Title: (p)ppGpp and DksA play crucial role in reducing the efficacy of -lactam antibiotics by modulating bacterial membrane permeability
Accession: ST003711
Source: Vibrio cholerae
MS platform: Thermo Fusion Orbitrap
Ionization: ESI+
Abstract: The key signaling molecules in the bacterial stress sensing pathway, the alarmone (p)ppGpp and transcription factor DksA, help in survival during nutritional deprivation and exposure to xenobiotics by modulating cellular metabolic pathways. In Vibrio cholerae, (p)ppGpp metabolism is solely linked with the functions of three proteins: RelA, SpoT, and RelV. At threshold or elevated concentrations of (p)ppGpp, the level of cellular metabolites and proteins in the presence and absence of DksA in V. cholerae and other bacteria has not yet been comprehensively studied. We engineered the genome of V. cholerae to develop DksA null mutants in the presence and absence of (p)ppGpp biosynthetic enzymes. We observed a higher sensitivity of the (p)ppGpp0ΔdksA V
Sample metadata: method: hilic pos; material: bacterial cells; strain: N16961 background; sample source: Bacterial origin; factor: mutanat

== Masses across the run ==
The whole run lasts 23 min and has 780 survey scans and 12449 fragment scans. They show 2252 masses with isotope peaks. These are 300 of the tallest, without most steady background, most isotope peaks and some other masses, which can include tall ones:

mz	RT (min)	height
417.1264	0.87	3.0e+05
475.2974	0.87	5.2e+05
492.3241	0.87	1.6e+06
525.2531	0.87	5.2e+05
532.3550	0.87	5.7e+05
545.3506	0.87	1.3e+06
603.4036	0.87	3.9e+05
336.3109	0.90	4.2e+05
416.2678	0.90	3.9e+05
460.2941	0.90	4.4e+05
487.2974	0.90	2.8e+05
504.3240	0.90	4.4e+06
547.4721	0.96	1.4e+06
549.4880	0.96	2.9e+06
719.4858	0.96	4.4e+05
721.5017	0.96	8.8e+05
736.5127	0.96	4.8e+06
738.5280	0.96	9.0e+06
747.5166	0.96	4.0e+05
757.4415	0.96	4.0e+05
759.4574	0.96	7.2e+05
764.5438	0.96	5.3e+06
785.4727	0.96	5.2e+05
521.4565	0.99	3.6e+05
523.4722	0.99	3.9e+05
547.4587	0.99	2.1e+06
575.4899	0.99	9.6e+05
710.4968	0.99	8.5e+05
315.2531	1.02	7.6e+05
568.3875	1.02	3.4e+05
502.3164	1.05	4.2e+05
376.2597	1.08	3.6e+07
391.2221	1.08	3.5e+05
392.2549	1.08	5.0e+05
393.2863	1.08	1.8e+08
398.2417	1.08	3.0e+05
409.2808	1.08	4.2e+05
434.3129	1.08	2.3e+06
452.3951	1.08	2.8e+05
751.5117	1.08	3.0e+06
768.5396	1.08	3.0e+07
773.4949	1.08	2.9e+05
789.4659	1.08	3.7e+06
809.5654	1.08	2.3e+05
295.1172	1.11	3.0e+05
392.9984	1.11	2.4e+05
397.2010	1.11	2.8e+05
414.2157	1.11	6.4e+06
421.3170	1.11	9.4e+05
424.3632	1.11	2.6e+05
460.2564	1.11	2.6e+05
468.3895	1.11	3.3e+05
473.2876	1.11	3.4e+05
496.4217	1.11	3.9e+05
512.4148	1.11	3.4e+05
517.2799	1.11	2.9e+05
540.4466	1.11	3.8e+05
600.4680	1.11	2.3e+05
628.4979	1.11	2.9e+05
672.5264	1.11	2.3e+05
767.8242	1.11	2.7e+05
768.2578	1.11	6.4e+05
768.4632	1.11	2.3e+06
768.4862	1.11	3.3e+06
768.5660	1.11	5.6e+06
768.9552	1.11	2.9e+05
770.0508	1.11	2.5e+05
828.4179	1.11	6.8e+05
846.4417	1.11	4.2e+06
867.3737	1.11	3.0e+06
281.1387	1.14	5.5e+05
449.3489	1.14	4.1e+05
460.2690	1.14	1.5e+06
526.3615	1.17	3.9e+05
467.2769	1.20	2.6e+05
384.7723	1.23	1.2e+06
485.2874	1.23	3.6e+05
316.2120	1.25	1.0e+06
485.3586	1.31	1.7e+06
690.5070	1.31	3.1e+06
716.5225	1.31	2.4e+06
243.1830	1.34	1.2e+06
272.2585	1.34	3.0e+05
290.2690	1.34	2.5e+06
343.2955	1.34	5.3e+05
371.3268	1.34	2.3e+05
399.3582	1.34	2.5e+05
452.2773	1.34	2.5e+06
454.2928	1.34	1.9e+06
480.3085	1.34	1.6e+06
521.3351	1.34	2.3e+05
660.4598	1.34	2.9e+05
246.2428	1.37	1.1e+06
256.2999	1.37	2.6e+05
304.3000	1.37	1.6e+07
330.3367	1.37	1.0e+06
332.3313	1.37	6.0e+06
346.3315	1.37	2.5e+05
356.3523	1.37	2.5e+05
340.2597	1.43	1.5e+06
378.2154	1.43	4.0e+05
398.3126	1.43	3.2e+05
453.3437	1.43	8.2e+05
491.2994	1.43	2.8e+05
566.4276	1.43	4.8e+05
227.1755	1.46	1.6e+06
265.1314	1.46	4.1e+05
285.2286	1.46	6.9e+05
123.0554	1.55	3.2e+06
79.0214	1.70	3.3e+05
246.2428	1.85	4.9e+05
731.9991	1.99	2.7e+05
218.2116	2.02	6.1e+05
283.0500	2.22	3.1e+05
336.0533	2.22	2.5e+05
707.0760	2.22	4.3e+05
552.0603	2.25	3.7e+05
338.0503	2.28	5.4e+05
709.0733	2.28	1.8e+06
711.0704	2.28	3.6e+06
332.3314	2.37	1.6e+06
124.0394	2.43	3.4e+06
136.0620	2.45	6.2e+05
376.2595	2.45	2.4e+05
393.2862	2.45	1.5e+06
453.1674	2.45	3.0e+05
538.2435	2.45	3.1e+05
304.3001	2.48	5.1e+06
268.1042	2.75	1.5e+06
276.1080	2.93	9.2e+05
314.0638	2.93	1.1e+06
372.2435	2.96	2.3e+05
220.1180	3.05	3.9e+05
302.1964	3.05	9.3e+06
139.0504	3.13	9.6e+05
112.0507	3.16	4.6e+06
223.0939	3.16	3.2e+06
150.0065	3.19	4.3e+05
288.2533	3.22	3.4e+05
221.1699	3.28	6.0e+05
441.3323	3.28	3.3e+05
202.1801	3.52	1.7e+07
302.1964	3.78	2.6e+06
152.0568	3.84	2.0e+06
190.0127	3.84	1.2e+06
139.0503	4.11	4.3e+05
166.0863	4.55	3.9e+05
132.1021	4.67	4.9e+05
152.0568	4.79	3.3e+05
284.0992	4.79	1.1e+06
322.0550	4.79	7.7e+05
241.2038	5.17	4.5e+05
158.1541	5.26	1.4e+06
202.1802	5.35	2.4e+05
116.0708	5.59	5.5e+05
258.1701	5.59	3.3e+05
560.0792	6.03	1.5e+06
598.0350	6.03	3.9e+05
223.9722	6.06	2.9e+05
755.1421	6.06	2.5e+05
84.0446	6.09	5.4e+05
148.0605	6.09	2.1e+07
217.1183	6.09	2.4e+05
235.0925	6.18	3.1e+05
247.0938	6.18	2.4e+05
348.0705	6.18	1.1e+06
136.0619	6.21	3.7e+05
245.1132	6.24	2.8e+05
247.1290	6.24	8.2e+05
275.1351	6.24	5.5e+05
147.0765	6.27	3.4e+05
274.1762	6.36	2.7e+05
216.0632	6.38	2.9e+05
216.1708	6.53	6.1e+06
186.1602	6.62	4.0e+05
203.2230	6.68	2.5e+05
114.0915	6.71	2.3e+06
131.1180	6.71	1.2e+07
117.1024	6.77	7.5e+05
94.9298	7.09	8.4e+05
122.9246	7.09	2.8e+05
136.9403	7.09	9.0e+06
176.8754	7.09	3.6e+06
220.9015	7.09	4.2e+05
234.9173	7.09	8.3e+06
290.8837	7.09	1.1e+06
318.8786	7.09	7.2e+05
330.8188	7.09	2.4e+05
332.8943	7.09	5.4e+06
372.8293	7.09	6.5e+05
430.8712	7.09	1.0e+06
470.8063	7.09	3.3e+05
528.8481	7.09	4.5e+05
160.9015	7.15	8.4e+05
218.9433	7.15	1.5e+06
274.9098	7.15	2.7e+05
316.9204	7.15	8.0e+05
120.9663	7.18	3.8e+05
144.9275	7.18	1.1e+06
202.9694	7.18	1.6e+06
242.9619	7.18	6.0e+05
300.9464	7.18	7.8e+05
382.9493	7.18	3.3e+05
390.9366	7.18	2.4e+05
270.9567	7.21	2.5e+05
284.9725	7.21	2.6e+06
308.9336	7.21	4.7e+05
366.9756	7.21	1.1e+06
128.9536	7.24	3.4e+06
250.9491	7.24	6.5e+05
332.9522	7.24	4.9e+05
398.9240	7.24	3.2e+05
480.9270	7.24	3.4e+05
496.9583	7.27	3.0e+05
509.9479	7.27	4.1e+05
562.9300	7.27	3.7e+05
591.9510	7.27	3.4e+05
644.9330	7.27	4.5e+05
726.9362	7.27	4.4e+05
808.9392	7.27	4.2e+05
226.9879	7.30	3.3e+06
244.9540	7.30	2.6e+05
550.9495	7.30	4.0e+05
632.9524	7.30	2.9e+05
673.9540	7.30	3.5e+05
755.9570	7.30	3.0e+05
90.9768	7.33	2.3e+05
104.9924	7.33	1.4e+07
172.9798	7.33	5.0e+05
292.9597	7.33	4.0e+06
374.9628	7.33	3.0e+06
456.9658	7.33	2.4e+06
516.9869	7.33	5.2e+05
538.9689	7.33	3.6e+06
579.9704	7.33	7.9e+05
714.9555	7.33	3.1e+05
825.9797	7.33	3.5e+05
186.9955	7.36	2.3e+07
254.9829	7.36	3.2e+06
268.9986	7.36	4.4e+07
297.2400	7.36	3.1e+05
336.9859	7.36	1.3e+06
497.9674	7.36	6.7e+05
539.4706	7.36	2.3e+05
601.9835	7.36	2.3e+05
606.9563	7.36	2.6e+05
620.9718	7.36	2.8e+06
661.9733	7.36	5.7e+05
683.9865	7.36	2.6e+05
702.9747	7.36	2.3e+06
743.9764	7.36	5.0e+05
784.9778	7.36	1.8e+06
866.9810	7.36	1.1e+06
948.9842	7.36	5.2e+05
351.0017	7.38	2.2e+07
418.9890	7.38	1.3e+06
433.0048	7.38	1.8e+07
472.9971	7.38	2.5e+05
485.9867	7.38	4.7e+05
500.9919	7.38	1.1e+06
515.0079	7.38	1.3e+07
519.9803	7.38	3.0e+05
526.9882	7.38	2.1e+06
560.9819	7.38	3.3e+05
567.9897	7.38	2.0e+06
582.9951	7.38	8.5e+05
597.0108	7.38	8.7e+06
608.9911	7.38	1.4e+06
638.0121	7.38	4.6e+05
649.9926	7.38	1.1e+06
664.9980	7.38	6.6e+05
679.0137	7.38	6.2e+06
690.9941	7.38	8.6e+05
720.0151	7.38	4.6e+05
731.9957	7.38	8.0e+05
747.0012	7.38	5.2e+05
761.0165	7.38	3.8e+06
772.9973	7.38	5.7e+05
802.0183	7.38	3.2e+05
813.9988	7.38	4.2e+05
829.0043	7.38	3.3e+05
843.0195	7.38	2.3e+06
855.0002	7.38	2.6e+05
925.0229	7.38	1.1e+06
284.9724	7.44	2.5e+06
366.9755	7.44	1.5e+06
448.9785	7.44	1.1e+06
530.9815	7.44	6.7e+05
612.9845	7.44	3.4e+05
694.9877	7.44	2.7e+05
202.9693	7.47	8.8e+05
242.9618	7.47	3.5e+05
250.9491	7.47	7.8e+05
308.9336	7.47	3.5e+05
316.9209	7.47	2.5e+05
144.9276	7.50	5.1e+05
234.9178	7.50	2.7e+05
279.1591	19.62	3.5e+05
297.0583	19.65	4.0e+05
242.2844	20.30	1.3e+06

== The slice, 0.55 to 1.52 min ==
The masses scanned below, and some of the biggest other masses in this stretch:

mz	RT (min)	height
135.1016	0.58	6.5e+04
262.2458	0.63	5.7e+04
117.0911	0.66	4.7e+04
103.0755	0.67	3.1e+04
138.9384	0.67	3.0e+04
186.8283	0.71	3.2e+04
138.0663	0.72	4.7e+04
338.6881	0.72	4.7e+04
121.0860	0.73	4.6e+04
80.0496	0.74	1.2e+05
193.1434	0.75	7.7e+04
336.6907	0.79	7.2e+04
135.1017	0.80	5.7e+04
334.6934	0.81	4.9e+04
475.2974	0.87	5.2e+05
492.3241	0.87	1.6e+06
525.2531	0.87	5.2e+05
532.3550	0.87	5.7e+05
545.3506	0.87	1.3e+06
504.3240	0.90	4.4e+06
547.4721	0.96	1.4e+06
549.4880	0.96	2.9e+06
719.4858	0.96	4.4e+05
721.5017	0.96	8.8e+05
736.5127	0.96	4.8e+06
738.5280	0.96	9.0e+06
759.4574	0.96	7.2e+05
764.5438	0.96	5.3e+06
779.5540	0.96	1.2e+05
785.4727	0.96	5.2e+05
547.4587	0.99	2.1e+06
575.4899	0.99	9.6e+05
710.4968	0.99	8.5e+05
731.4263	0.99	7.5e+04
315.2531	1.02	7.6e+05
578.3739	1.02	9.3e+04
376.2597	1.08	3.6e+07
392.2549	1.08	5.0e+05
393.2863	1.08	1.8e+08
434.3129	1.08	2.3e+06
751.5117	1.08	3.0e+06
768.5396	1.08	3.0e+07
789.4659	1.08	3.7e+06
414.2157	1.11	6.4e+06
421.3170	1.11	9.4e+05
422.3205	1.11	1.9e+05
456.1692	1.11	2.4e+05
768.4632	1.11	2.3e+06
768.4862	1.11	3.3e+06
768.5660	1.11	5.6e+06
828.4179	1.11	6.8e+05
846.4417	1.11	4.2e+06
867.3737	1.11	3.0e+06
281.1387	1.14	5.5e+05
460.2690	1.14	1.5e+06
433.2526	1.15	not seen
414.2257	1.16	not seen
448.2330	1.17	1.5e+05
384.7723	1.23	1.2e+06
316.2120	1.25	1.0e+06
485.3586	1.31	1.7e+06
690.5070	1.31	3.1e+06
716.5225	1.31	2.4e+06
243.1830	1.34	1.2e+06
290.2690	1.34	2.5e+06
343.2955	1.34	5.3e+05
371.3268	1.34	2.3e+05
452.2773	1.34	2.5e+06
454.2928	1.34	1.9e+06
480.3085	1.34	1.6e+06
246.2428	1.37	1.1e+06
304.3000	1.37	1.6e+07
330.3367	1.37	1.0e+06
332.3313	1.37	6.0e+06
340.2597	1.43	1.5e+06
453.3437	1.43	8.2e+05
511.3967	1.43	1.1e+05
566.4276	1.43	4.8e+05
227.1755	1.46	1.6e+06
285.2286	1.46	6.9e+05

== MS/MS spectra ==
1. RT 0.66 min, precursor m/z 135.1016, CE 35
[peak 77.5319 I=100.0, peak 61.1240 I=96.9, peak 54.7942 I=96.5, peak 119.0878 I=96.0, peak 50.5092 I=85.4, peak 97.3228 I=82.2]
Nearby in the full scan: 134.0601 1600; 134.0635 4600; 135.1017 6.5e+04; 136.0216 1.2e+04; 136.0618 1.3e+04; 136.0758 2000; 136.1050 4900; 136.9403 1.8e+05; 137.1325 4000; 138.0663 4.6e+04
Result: Tentative composition C6H15O3+. This ion alone may not settle the call. Much of the strong signal is not assigned to this ion.

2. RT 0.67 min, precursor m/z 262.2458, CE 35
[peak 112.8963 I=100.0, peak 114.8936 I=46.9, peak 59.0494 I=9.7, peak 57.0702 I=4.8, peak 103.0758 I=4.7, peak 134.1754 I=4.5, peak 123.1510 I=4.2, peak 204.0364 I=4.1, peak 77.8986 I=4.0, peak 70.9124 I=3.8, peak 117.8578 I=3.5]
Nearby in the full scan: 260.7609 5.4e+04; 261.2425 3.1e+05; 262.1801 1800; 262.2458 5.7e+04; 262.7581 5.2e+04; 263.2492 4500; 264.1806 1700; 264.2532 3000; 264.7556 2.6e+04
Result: The ion is C15H33O3+. What was isolated is the M+1 isotope of that ion.

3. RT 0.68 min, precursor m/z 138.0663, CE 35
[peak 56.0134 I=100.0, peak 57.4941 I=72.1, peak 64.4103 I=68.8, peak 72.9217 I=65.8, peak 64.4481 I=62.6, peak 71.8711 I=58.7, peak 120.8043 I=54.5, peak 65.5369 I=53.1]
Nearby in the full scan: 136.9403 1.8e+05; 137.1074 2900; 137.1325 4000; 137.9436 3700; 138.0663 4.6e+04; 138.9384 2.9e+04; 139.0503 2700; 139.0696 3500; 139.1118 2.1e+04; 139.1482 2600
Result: The ion is C6H8N3O+. This scan alone may not settle the call. Much of the strong signal is not assigned to this ion.

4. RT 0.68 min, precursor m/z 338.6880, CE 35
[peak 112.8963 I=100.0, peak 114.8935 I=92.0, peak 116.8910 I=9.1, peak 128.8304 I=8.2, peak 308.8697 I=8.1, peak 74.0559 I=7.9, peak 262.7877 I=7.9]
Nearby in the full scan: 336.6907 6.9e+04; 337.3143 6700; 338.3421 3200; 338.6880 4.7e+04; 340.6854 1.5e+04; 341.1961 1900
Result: Reads as inorganic or metal-containing ion. This scan alone may not settle the call. Confidence 0.78.

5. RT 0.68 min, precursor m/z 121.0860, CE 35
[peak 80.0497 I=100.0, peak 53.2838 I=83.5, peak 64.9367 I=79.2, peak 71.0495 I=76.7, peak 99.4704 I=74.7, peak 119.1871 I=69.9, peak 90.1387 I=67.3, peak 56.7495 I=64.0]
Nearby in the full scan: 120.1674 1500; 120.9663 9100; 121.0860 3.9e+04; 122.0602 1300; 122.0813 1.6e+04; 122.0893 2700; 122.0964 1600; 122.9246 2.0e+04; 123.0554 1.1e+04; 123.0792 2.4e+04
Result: C5H13O3+; most likely C5H12O3 as [M+H]+. No structure assigned. Much of the strong signal is not assigned to this ion.

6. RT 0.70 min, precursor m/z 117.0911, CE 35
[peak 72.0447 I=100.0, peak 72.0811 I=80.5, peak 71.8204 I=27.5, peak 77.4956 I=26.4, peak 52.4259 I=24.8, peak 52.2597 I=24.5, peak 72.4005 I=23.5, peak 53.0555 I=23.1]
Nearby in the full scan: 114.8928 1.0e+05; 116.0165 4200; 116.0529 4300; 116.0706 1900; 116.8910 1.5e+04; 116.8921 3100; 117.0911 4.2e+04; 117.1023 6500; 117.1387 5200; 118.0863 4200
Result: C6H13O2+; most likely C6H12O2 as [M+H]+. No structure assigned. Much of the strong signal is not assigned to this ion.

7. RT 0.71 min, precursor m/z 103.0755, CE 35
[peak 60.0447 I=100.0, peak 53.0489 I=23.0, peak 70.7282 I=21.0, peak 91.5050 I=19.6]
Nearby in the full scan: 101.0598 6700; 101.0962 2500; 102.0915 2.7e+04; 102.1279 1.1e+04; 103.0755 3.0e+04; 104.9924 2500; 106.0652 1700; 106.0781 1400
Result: C5H11O2+; most likely C5H10O2 as [M+H]+. No structure assigned. Much of the strong signal is not assigned to this ion.

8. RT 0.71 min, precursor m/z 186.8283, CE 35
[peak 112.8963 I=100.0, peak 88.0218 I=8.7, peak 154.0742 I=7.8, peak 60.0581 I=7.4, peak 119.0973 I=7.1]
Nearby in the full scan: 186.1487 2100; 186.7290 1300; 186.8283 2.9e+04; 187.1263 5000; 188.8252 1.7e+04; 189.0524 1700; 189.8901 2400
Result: Reads as inorganic or metal-containing ion. This scan alone may not settle the call. Confidence 0.78.

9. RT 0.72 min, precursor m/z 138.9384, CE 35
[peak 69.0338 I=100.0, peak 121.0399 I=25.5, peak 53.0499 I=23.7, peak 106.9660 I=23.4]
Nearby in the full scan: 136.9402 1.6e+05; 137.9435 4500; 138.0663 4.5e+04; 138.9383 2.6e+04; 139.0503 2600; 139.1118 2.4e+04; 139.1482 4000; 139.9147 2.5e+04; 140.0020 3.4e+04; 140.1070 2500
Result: Tentative composition C4HClNaS+. Much of the strong signal is not assigned to this ion. The spectrum may be mixed.

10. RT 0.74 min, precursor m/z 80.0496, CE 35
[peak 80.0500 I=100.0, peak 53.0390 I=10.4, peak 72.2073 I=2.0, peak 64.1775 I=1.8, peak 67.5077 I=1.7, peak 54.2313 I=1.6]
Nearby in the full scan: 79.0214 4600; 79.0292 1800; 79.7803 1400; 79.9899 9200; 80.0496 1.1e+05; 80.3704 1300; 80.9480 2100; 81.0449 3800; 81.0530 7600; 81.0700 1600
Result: The ion is C5H6N+. This scan alone may not settle the call. Confidence 0.98.
Assigned peaks: 80.0500: C5H6N+ (precursor); 53.0390: C4H5+

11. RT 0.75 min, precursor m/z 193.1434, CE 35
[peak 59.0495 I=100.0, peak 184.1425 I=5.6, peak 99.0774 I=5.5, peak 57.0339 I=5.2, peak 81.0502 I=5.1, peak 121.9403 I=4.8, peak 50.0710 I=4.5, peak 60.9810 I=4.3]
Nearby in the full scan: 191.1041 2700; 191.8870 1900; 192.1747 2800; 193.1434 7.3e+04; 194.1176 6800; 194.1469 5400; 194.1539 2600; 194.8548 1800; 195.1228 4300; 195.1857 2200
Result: Tentatively 2-[2-(2-hydroxypropoxy)propoxy]propan-1-ol, CC(O)COC(C)COC(C)CO (C9H20O4, [M+H]+). Confidence 0.57.
Assigned peaks: 59.0495: C3H7O+; 57.0339: C3H5O+
Possible structures for C9H20O4 [M+H]+ (probability): 2-[2-(2-hydroxypropoxy)propoxy]propan-1-ol, CC(O)COC(C)COC(C)CO (57%); 2-[1-(2-hydroxypropoxy)propan-2-yloxy]propan-1-ol, CC(O)COCC(C)OC(C)CO (4%); something else (39%)

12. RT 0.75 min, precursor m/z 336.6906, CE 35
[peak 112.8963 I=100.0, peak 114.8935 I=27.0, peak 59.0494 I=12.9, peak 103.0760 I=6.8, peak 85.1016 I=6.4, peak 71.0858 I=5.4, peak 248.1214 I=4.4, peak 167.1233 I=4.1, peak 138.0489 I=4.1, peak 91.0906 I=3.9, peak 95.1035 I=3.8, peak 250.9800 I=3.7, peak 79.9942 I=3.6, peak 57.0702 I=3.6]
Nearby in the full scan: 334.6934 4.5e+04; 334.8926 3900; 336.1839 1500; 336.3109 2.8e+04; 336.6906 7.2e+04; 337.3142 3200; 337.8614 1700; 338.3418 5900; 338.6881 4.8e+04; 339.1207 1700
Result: Reads as inorganic or metal-containing ion. Confidence 0.80.

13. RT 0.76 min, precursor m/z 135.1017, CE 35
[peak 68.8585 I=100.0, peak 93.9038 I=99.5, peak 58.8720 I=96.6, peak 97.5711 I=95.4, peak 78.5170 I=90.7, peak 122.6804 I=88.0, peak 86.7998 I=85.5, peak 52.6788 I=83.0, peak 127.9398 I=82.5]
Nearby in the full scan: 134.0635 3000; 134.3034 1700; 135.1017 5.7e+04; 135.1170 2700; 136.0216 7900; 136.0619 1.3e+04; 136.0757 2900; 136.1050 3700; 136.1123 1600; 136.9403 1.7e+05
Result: The ion is C6H15O3+. This scan alone may not settle the call. Much of the strong signal is not assigned to this ion.

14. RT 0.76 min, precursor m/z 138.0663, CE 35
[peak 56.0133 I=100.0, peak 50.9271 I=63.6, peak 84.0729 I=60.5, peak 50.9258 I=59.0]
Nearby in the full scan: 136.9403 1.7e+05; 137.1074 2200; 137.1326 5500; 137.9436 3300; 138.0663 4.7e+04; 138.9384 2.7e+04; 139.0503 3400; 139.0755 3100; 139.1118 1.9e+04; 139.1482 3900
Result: C6H8N3O+; most likely C6H7N3O as [M+H]+. No structure assigned. Much of the strong signal is not assigned to this ion.

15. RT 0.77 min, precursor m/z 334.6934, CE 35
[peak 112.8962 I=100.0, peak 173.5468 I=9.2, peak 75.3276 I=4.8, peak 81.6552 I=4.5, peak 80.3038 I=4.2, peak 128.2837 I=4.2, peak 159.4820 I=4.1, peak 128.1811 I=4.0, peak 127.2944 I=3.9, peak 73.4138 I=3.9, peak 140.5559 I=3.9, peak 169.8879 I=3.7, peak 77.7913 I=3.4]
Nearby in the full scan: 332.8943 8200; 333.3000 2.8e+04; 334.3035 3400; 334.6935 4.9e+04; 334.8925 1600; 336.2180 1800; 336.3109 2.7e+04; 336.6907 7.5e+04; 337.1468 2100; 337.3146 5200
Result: Reads as inorganic or metal-containing ion. This scan alone may not settle the call. Confidence 0.78.

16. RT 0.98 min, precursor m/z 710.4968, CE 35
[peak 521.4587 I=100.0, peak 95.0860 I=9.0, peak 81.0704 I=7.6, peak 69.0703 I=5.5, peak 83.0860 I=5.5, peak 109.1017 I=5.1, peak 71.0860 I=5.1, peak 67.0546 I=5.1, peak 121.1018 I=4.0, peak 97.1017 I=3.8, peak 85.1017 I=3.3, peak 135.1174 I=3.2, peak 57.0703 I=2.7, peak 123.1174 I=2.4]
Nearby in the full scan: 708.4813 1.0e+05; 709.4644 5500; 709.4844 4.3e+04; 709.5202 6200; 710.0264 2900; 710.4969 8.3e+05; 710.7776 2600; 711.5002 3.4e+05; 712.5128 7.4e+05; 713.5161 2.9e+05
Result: Lipid: PG 30:1 (C36H69O10P, [M+NH4]+).
Assigned peaks: 521.4587: C33H61O4+; 109.1017: C8H13+; 95.0860: C7H11+; 83.0860: C6H11+; 81.0704: C6H9+; 71.0860: C5H11+; 69.0703: C5H9+; 67.0546: C5H7+

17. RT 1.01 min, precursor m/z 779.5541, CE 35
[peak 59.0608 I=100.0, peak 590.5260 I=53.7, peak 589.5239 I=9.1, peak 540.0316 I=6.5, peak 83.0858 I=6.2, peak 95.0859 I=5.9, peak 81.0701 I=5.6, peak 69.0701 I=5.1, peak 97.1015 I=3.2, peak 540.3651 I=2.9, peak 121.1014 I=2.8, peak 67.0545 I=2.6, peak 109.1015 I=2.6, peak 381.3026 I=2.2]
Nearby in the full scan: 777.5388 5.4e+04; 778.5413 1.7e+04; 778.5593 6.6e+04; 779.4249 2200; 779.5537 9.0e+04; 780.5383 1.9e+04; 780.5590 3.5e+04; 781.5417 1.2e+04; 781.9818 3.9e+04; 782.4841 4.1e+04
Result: The ion is C40H80N2O10P+. This ion alone may not settle the call. Confidence 0.94.
Assigned peaks: 95.0859: C7H11+; 83.0858: C6H11+; 81.0701: C6H9+; 69.0701: C5H9+; 59.0608: C2H7N2+

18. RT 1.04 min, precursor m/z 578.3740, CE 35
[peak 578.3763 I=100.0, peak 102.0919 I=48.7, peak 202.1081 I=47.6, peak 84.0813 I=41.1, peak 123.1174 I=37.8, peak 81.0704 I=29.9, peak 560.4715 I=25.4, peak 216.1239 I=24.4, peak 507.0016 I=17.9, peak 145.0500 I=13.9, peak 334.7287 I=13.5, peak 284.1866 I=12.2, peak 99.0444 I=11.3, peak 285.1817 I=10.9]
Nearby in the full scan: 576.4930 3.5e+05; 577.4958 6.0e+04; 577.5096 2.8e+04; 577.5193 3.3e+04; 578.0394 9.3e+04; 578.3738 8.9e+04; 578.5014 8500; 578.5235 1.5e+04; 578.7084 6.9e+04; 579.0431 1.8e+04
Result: No confident match or formula. The spectrum may be mixed.

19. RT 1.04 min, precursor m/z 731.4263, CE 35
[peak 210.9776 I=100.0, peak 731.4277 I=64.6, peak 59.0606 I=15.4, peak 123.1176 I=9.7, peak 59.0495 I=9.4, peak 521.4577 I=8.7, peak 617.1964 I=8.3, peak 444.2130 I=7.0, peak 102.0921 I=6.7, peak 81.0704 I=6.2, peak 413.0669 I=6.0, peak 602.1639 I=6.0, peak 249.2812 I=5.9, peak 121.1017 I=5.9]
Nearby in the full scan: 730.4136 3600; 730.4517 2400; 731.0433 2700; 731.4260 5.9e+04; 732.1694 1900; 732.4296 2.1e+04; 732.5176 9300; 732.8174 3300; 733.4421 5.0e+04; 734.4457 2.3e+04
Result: Comes out with scan 16, and the two masses fit one molecule, C36H69O10P, as [M+NH4]+ there and [M+K]+ here. So this ion is probably C36H69KO10P+.
Assigned peaks: 731.4277: C36H69KO10P+ (precursor); 521.4577: C33H61O4+; 210.9776: C3H9KO6P+; 123.1176: C9H15+; 121.1017: C9H13+; 81.0704: C6H9+; 59.0495: C3H7O+

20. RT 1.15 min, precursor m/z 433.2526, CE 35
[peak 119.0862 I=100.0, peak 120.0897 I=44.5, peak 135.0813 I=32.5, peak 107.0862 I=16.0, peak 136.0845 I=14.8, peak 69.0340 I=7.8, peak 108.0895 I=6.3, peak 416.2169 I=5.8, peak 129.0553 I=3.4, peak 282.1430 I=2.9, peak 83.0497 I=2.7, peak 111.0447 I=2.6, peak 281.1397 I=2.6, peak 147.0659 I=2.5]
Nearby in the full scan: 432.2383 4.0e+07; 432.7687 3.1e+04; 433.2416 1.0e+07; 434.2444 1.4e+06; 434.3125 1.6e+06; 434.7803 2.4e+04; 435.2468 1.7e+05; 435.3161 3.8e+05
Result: Not annotated.

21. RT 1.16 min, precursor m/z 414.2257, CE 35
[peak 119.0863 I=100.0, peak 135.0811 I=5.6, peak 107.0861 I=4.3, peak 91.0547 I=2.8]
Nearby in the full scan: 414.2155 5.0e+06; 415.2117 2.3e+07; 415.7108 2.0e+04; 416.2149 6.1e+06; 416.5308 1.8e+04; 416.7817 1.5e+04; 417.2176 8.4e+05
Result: Ranked ion formulas (unconfirmed): C17H37NO8P+, score 0.85; C22H33NNaO5+, score 0.08. The first would be C17H36NO8P as [M+H]+. Under C17H37NO8P+: assigned ions: 135.0811 C9H11O+, 119.0863 C9H11+, 107.0861 C8H11+.

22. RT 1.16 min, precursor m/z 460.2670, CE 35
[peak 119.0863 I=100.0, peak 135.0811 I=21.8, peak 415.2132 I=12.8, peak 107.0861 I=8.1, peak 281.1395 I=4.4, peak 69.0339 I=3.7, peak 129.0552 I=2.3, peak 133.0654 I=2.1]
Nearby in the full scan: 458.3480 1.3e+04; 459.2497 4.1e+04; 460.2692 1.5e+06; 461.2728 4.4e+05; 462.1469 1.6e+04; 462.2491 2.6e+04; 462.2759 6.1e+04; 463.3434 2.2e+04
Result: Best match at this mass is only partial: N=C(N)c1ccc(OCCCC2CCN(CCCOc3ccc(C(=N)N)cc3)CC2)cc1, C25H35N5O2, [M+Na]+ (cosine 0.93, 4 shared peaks). Ranked ion formulas (unconfirmed): C24H39NNaO6+, score 0.17.

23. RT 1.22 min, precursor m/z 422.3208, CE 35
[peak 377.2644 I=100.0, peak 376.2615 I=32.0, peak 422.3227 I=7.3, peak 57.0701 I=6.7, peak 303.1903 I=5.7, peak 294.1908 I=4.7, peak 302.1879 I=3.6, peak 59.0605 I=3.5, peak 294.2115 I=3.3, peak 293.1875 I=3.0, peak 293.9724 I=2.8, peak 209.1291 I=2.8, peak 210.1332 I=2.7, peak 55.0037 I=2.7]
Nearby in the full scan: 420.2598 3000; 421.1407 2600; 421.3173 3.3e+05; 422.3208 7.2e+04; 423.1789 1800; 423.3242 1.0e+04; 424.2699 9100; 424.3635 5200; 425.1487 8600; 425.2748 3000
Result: Losses from the precursor: C2H7N to 377.2644.

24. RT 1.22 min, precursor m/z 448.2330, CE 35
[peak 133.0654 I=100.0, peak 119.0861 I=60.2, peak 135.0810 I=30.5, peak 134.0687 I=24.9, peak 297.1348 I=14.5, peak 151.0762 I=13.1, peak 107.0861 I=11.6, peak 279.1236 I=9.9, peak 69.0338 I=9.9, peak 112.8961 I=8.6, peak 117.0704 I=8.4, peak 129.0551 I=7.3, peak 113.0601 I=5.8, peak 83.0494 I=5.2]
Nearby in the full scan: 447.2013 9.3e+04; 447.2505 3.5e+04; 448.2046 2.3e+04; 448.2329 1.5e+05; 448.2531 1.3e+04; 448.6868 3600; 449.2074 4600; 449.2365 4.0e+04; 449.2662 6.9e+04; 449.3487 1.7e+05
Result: Tentative composition C24H34NO7+. Confidence 0.68.
Assigned peaks: 297.1348: C15H21O6+; 279.1236: C15H19O5+; 151.0762: C9H11O2+; 135.0810: C9H11O+; 133.0654: C9H9O+; 129.0551: C6H9O3+; 119.0861: C9H11+; 117.0704: C9H9+; 113.0601: C6H9O2+; 107.0861: C8H11+; 83.0494: C5H7O+; 69.0338: C4H5O+

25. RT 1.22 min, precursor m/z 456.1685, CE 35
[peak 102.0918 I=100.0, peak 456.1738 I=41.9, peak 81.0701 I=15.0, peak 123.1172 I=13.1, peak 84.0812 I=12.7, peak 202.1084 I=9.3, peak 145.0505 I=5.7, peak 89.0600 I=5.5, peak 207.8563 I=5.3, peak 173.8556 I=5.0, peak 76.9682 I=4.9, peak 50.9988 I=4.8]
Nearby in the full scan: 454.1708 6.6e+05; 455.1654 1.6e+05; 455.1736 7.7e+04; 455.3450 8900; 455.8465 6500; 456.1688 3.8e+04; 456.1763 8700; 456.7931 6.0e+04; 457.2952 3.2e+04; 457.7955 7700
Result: Ranked ion formulas (unconfirmed): C21H30NO8S+, score 0.63. Under C21H30NO8S+: assigned ions: 202.1084 C9H16NO4+, 145.0505 C6H9O4+, 123.1172 C9H15+, 89.0600 C4H9O2+, 81.0701 C6H9+. The spectrum may be mixed.

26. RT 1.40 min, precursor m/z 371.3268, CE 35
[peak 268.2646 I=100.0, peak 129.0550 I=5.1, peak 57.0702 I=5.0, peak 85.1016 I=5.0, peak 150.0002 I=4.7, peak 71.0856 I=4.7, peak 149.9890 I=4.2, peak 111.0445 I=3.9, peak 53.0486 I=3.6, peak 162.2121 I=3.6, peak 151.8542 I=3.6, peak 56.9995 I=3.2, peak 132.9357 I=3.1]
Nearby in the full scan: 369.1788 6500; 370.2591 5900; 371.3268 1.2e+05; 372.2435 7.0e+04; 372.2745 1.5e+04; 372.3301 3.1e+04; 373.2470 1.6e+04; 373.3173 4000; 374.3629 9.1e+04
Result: The ion is C21H43N2O3+. Confidence 1.00.
Assigned peaks: 268.2646: C17H34NO+; 129.0550: C6H9O3+; 85.1016: C6H13+; 71.0856: C5H11+; 57.0702: C4H9+

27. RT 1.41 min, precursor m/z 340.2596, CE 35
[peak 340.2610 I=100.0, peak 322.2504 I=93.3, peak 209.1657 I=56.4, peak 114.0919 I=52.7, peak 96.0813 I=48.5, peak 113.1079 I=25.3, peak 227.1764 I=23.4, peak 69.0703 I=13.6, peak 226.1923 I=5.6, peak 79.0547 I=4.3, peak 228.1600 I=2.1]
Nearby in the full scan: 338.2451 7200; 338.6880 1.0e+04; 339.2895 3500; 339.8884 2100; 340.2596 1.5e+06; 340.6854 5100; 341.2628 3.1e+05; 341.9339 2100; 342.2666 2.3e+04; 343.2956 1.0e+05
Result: The ion is C18H34N3O3+. Confidence 0.99.
Assigned peaks: 340.2610: C18H34N3O3+ (precursor); 322.2504: C18H32N3O2+; 227.1764: C12H23N2O2+; 226.1923: C12H24N3O+; 209.1657: C12H21N2O+; 114.0919: C6H12NO+; 113.1079: C6H13N2+; 96.0813: C6H10N+; 79.0547: C6H7+; 69.0703: C5H9+

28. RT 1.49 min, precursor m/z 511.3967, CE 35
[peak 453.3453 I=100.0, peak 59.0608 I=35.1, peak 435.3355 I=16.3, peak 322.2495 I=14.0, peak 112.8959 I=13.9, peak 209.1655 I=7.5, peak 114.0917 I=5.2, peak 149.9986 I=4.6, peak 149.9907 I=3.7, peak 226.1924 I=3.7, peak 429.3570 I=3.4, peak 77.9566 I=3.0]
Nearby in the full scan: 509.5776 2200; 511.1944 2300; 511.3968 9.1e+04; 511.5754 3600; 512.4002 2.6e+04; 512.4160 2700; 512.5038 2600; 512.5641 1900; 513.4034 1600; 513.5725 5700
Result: Tentative composition C26H51N6O4+. This ion alone may not settle the call. Confidence 0.63.
Assigned peaks: 453.3453: C24H45N4O4+; 435.3355: C24H43N4O3+; 322.2495: C18H32N3O2+; 209.1655: C12H21N2O+; 114.0917: C6H12NO+; 59.0608: C2H7N2+

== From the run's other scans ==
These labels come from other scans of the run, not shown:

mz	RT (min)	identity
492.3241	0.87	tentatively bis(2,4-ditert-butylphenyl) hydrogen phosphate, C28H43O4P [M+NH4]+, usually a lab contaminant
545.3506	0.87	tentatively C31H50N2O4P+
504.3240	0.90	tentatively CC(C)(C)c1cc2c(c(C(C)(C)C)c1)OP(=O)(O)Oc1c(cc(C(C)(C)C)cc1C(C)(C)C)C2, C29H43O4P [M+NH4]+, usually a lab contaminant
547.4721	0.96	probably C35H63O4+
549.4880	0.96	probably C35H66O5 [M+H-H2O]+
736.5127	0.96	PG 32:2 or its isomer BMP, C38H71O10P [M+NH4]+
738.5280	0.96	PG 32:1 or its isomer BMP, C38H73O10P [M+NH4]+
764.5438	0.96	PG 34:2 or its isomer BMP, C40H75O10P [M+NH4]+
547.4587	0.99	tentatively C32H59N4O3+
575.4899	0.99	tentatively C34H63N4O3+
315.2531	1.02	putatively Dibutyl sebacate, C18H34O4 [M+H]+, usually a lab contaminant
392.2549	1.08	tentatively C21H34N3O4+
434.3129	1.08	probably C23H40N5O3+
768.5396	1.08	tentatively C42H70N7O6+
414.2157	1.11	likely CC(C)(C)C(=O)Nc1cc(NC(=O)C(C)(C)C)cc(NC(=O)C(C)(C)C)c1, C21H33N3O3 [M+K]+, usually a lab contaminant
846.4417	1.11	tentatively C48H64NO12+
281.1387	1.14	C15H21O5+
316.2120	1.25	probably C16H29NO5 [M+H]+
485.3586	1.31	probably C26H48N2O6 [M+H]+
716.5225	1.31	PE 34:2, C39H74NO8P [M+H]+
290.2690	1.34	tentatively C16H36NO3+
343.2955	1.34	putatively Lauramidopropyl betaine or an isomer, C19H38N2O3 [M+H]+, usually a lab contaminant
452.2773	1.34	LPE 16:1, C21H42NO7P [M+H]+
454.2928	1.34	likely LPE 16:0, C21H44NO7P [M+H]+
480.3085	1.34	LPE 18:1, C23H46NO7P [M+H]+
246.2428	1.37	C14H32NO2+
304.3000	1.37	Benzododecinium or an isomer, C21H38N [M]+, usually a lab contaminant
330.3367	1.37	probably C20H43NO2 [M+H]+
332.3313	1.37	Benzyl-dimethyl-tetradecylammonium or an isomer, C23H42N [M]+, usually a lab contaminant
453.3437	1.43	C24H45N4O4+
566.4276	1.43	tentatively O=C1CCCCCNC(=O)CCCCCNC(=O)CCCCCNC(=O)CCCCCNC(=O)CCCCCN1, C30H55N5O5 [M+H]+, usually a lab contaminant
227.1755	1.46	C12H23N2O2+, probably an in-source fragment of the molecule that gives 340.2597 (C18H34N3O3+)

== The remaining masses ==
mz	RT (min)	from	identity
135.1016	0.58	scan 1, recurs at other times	tentatively C6H15O3+ (the spectrum may be mixed) (perhaps background, or a peak's tail)
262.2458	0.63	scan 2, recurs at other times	perhaps an isotope peak of C15H33O3+ (perhaps background, or a peak's tail)
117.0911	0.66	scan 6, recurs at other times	probably C6H12O2 [M+H]+ (the spectrum may be mixed) (perhaps background, or a peak's tail)
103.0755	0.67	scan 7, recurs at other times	probably C5H10O2 [M+H]+ (the spectrum may be mixed) (perhaps background, or a peak's tail)
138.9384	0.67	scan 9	tentatively C4HClNaS+ (the spectrum may be mixed)
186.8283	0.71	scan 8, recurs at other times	probably an inorganic or metal-containing ion (perhaps background, or a peak's tail)
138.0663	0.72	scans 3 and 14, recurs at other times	probably C6H7N3O [M+H]+ (the spectrum may be mixed) (perhaps background, or a peak's tail)
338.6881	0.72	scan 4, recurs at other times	probably an inorganic or metal-containing ion (perhaps background, or a peak's tail)
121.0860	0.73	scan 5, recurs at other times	probably C5H12O3 [M+H]+ (the spectrum may be mixed) (perhaps background, or a peak's tail)
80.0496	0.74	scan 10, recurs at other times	probably C5H6N+ (perhaps background, or a peak's tail)
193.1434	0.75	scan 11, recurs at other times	tentatively 2-[2-(2-hydroxypropoxy)propoxy]propan-1-ol, C9H20O4 [M+H]+, usually a lab contaminant (perhaps background, or a peak's tail)
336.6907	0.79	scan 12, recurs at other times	probably an inorganic or metal-containing ion (perhaps background, or a peak's tail)
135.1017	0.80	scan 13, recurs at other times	probably C6H15O3+ (the spectrum may be mixed) (perhaps background, or a peak's tail)
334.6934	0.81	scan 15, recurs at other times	probably an inorganic or metal-containing ion (perhaps background, or a peak's tail)
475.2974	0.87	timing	probably [M+H]+ of the molecule that gives 492.3241 (C28H43O4P), usually a lab contaminant
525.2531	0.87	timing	probably [M+K]+ of the molecule that gives 504.3240 (C29H43O4P), usually a lab contaminant
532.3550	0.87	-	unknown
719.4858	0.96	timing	probably [M+H]+ of the molecule that gives 736.5127 (PG 32:2 or its isomer BMP)
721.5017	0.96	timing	probably [M+H]+ of the molecule that gives 738.5280 (PG 32:1 or its isomer BMP)
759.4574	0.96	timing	probably [M+K]+ of the molecule that gives 738.5280 (PG 32:1 or its isomer BMP)
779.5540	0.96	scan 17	probably C40H80N2O10P+
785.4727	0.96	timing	probably [M+K]+ of the molecule that gives 764.5438 (PG 34:2 or its isomer BMP)
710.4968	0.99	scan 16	PG 30:1 or its isomer BMP, C36H69O10P [M+NH4]+
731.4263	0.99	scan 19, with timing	probably [M+K]+ of the molecule that gives 710.4968 (PG 30:1 or its isomer BMP)
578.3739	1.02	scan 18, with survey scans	probably an isotope peak of 578.0394
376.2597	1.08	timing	probably [M+H]+ of the molecule that gives 414.2157 (C21H33N3O3), usually a lab contaminant
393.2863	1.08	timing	probably [M+NH4]+ of the molecule that gives 414.2157 (C21H33N3O3), usually a lab contaminant
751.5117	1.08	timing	probably [2M+H]+ of the molecule that gives 414.2157 (C21H33N3O3), usually a lab contaminant
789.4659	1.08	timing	probably [2M+K]+ of the molecule that gives 414.2157 (C21H33N3O3), usually a lab contaminant
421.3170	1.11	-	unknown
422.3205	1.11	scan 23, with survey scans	probably an isotope peak of 421.3170
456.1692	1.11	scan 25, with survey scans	probably an isotope peak of 453.1679
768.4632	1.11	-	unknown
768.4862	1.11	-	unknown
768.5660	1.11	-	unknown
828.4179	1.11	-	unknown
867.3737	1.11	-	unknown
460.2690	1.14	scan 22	unknown
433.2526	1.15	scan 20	unknown
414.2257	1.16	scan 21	unknown
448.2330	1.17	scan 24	tentatively C24H34NO7+
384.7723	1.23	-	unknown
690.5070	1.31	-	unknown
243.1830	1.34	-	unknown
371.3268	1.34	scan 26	C21H43N2O3+
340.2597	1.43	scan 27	C18H34N3O3+
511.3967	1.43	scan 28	tentatively C26H51N6O4+
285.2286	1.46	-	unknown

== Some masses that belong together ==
- At 0.87 min, 2 masses probably come from one molecule, tentatively bis(2,4-ditert-butylphenyl) hydrogen phosphate (C28H43O4P), usually a lab contaminant: 492.3241 [M+NH4]+ and 475.2974 [M+H]+.
- At 0.90 min, 2 masses probably come from one molecule, tentatively CC(C)(C)c1cc2c(c(C(C)(C)C)c1)OP(=O)(O)Oc1c(cc(C(C)(C)C)cc1C(C)(C)C)C2 (C29H43O4P), usually a lab contaminant: 504.3240 [M+NH4]+ and 525.2531 [M+K]+.
- At 0.96 min, 3 masses probably come from one molecule, PG 32:1 or its isomer BMP (C38H73O10P): 738.5280 [M+NH4]+, 721.5017 [M+H]+ and 759.4574 [M+K]+.
- At 0.96 min, 2 masses probably come from one molecule, PG 34:2 or its isomer BMP (C40H75O10P): 764.5438 [M+NH4]+ and 785.4727 [M+K]+.
- At 0.96 min, 2 masses probably come from one molecule, PG 32:2 or its isomer BMP (C38H71O10P): 736.5127 [M+NH4]+ and 719.4858 [M+H]+.
- At 0.99 min, 2 masses probably come from one molecule, PG 30:1 or its isomer BMP (C36H69O10P): 710.4968 [M+NH4]+ and 731.4263 [M+K]+.
- At 1.11 min, 5 masses probably come from one molecule, likely CC(C)(C)C(=O)Nc1cc(NC(=O)C(C)(C)C)cc(NC(=O)C(C)(C)C)c1 (C21H33N3O3), usually a lab contaminant: 414.2157 [M+K]+, 376.2597 [M+H]+, 393.2863 [M+NH4]+, 751.5117 [2M+H]+ and 789.4659 [2M+K]+.